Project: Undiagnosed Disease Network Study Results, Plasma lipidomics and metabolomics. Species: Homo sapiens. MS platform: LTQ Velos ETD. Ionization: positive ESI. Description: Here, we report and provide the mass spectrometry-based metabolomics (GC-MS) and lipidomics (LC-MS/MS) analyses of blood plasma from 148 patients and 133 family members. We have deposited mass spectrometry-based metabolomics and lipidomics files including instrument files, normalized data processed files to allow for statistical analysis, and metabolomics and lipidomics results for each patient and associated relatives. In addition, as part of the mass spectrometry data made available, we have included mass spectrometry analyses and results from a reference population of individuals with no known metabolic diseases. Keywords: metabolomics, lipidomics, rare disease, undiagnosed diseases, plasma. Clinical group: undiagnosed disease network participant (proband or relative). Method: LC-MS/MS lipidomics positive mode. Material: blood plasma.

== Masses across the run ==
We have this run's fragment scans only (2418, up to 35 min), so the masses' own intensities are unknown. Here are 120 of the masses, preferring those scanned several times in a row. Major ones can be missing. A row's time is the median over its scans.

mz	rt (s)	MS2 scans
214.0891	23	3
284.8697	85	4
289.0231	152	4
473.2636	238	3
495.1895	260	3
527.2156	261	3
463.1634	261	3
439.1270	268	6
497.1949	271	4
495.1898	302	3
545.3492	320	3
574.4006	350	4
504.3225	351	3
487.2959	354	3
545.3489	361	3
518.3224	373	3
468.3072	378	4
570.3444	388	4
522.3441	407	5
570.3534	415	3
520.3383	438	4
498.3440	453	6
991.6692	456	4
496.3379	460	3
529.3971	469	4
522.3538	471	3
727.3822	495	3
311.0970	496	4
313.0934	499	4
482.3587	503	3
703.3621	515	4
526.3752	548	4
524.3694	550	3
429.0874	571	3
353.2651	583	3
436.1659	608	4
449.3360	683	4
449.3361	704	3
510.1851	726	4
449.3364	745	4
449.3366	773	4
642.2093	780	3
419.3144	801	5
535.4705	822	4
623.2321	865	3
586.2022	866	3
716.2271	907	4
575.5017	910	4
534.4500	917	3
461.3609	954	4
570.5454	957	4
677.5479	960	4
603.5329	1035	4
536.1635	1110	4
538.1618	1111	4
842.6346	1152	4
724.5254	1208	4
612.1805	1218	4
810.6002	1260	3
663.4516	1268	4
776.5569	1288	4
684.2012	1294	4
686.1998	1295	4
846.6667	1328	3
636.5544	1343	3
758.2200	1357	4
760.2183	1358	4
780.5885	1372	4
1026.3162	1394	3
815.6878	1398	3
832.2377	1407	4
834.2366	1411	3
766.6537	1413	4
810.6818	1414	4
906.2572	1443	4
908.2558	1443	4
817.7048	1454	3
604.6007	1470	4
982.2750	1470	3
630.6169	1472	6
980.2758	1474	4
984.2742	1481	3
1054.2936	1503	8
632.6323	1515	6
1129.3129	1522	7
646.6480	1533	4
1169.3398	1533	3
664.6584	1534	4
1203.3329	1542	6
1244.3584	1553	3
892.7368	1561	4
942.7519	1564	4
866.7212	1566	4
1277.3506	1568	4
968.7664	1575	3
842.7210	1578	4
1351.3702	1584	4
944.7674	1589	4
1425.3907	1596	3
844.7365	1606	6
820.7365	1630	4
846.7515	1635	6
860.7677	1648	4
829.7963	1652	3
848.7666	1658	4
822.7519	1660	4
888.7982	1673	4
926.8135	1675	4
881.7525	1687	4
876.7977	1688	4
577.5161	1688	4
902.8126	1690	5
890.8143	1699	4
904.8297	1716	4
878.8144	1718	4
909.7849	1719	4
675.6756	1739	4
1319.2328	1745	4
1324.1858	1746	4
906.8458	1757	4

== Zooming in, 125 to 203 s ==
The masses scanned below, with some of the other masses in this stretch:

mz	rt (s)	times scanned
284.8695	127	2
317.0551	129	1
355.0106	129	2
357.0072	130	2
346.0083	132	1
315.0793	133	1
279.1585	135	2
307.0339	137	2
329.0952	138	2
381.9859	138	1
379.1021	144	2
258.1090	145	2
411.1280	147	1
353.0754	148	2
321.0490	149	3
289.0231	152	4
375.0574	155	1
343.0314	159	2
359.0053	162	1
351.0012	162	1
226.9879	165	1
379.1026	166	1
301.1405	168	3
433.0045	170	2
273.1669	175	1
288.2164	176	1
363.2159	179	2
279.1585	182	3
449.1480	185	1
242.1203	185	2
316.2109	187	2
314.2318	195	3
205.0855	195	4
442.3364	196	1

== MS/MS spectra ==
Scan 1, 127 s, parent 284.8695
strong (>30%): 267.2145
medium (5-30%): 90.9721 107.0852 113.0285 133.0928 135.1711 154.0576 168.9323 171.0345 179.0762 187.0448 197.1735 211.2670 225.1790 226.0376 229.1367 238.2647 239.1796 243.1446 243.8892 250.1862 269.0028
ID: Reads as inorganic or metal-containing ion. This scan alone may not settle the call. (p = 0.78)

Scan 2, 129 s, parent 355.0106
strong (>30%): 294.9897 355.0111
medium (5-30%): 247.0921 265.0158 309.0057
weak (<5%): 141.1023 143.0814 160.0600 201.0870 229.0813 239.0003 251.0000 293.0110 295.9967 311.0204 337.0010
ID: Neutral losses: CH2O2 to 309.0057, C2H4O2 to 294.9897. Small ions: 143.0814 C6H11N2O2+.

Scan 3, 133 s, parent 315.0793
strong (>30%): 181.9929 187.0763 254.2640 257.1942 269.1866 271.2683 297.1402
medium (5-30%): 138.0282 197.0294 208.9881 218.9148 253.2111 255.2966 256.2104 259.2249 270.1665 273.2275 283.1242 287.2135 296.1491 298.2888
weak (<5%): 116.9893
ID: Ion formula probably C10H16N2NaO8+. Another ion of the same compound would help confirm this.

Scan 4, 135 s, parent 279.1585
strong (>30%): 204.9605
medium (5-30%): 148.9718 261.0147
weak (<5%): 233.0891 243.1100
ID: Ion formula C16H23O4+; adduct and structure open. This scan alone may not settle the call. Much of the strong signal is not assigned to this ion.

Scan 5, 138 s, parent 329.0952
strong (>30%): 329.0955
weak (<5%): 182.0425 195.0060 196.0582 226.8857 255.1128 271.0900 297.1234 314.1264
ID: Ion C11H18N2NaO8+, likely [M+Na]+ of C11H18N2O8; structure open. Another ion of the same compound would help confirm this. (p = 0.78).
Fragment ions:
- 182.0425 = C6H9NNaO4+
- 196.0582 = C7H11NNaO4+
- 271.0900 = C9H16N2NaO6+ loss of C2H2O2
- 329.0955 = C11H18N2NaO8+ precursor

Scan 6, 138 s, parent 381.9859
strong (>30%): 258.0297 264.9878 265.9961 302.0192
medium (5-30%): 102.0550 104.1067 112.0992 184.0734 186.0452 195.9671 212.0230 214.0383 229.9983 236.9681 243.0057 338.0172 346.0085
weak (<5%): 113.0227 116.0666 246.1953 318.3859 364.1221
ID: Neutral losses: HPO3 to 302.0192. Small ions: 104.1067 C5H14NO+, 102.0550 C4H8NO2+.

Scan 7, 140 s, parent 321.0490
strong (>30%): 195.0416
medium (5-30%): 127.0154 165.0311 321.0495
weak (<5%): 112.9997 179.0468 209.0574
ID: Formula candidates: C8H19O9P2+, score 0.78; C14H15ClNaO5+, score 0.15. The first would be C8H18O9P2 as [M+H]+. If C8H19O9P2+: peaks explained: 195.0416 C6H12O5P+, 165.0311 C5H10O4P+, 127.0154 C2H8O4P+.

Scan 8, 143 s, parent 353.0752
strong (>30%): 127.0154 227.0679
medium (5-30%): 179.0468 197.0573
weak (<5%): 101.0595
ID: Ion C9H23O10P2+, likely [M+H]+ of C9H22O10P2; structure open. (p = 0.83).
Candidates for C9H22O10P2 [M+H]+, with the chance of each:
- COP(=O)(OC)OCC(CO)(CO)COP(=O)(OC)OC (in silico) 18%
- none of these 82%
Fragment ions:
- 127.0154 = C2H8O4P+
- 179.0468 = C6H12O4P+
- 197.0573 = C6H14O5P+
- 227.0679 = C7H16O6P+

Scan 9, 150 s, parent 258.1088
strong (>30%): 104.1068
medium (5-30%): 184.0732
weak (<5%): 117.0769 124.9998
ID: Small ions: 104.1068 C5H14NO+. Commonly read as 104.1068 (choline), though other structures fit. Formula candidates: C8H21NO6P+, score 0.25.

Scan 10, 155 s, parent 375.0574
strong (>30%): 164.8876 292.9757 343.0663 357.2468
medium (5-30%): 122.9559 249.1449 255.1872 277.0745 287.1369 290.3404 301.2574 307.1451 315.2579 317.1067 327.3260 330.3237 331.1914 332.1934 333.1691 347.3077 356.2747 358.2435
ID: Ion formula probably C9H22NaO10P2+. Another ion of the same compound would help confirm this.

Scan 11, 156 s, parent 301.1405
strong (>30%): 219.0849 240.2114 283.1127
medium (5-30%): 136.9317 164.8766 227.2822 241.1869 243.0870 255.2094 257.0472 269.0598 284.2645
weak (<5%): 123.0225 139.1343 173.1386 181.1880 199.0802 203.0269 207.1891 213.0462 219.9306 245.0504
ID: Ion formula probably C16H22NaO4+. This scan alone may not settle the call. Much of the strong signal is not assigned to this ion.

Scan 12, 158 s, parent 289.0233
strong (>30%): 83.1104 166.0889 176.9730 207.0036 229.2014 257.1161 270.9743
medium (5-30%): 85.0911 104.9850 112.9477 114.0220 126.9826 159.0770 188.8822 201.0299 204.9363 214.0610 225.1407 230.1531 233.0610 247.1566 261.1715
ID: Ion formula C7H15O8P2+; adduct and structure open. This scan alone may not settle the call. Much of the strong signal is not assigned to this ion.

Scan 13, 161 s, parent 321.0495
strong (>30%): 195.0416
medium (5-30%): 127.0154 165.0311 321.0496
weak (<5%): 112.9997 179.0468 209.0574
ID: Formula candidates: C8H19O9P2+, score 0.59. The first would be C8H18O9P2 as [M+H]+. If C8H19O9P2+: assigned product ions: 195.0416 C6H12O5P+, 165.0311 C5H10O4P+, 127.0154 C2H8O4P+.

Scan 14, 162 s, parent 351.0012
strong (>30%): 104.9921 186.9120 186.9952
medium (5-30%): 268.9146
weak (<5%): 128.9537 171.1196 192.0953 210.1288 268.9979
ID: Likely salt cluster ion: C8H12O8Na5+. (p = 0.97)

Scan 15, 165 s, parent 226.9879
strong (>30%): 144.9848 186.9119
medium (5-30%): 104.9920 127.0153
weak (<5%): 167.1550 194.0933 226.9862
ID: Likely salt cluster ion: C4H7O5Na4+. This scan alone may not settle the call. (p = 0.95)

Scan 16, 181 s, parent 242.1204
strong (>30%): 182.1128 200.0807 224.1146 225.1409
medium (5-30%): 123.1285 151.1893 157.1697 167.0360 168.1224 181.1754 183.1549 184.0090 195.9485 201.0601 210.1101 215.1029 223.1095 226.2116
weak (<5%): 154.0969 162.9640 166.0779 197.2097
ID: Ion formula probably C12H20NO2S+. This scan alone may not settle the call. Much of the strong signal is not assigned to this ion.

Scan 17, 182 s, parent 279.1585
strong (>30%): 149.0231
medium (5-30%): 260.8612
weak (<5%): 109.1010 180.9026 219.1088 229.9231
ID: Ion C16H23O4+, likely [M+H]+ of C16H22O4; structure open. (p = 0.87).
Fragment ions:
- 149.0231 = C8H5O3+

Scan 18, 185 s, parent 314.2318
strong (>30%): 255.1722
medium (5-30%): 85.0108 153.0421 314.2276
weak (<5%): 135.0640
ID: Ion formula probably C17H32NO4+. This scan alone may not settle the call. Much of the strong signal is not assigned to this ion.

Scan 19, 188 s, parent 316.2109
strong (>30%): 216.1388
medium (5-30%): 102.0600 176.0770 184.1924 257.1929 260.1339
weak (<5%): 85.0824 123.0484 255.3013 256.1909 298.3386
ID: Ion formula probably C16H30NO5+. (p = 0.71).
Fragment ions:
- 216.1388 = C14H18NO+
- 256.1909 = C14H26NO3+ loss of C2H4O2

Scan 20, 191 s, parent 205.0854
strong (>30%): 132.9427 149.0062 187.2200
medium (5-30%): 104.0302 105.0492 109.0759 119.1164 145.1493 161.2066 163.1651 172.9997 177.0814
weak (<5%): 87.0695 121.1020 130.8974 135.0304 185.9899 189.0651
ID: Ion formula probably C12H13O3+. This scan alone may not settle the call. Much of the strong signal is not assigned to this ion.

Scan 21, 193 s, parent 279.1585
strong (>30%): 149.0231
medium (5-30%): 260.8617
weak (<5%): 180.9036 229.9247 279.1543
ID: Ion C16H23O4+, likely [M+H]+ of C16H22O4; structure open. (p = 0.87). Class: Benzene and substituted derivatives.
Fragment ions:
- 149.0231 = C8H5O3+

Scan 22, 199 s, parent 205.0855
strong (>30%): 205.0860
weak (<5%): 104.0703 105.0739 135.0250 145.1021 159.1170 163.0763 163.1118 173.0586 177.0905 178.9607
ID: Ion formula probably C12H13O3+. This scan alone may not settle the call.

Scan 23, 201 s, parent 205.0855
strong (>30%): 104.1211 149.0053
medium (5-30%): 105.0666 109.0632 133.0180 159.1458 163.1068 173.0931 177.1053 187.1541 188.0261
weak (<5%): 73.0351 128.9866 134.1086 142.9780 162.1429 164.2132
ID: Ion formula probably C12H13O3+. This scan alone may not settle the call. Much of the strong signal is not assigned to this ion.

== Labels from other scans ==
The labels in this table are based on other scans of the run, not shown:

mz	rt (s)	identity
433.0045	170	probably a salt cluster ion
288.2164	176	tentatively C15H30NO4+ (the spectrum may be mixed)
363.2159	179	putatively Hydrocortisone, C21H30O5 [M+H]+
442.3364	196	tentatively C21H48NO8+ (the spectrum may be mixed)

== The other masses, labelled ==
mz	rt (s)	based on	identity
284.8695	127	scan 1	probably an inorganic or metal-containing ion
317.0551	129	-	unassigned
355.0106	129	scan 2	unassigned
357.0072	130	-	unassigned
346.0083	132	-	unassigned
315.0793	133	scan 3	tentatively C10H16N2NaO8+
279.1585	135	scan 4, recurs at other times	probably C16H23O4+ (the spectrum may be mixed) (perhaps background, or a peak's tail)
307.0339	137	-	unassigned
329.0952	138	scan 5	probably C11H18N2O8 [M+Na]+
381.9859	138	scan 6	unassigned
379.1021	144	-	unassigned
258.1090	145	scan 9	unassigned
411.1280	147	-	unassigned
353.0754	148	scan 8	probably C9H22O10P2 [M+H]+
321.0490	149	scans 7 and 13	unassigned
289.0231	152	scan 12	probably C7H15O8P2+ (the spectrum may be mixed)
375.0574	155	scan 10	tentatively C9H22NaO10P2+
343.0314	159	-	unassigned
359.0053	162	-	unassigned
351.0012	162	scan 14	probably a salt cluster ion
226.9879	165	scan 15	probably a salt cluster ion
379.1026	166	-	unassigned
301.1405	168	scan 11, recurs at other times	tentatively C16H22NaO4+ (the spectrum may be mixed) (perhaps background, or a peak's tail)
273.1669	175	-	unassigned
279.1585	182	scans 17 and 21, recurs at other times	probably C16H22O4 [M+H]+ (perhaps background, or a peak's tail)
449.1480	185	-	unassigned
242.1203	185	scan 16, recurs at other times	tentatively C12H20NO2S+ (the spectrum may be mixed) (perhaps background, or a peak's tail)
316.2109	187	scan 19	tentatively C16H30NO5+
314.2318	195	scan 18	tentatively C17H32NO4+ (the spectrum may be mixed)
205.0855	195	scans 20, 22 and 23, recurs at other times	tentatively C12H13O3+ (the spectrum may be mixed) (perhaps background, or a peak's tail)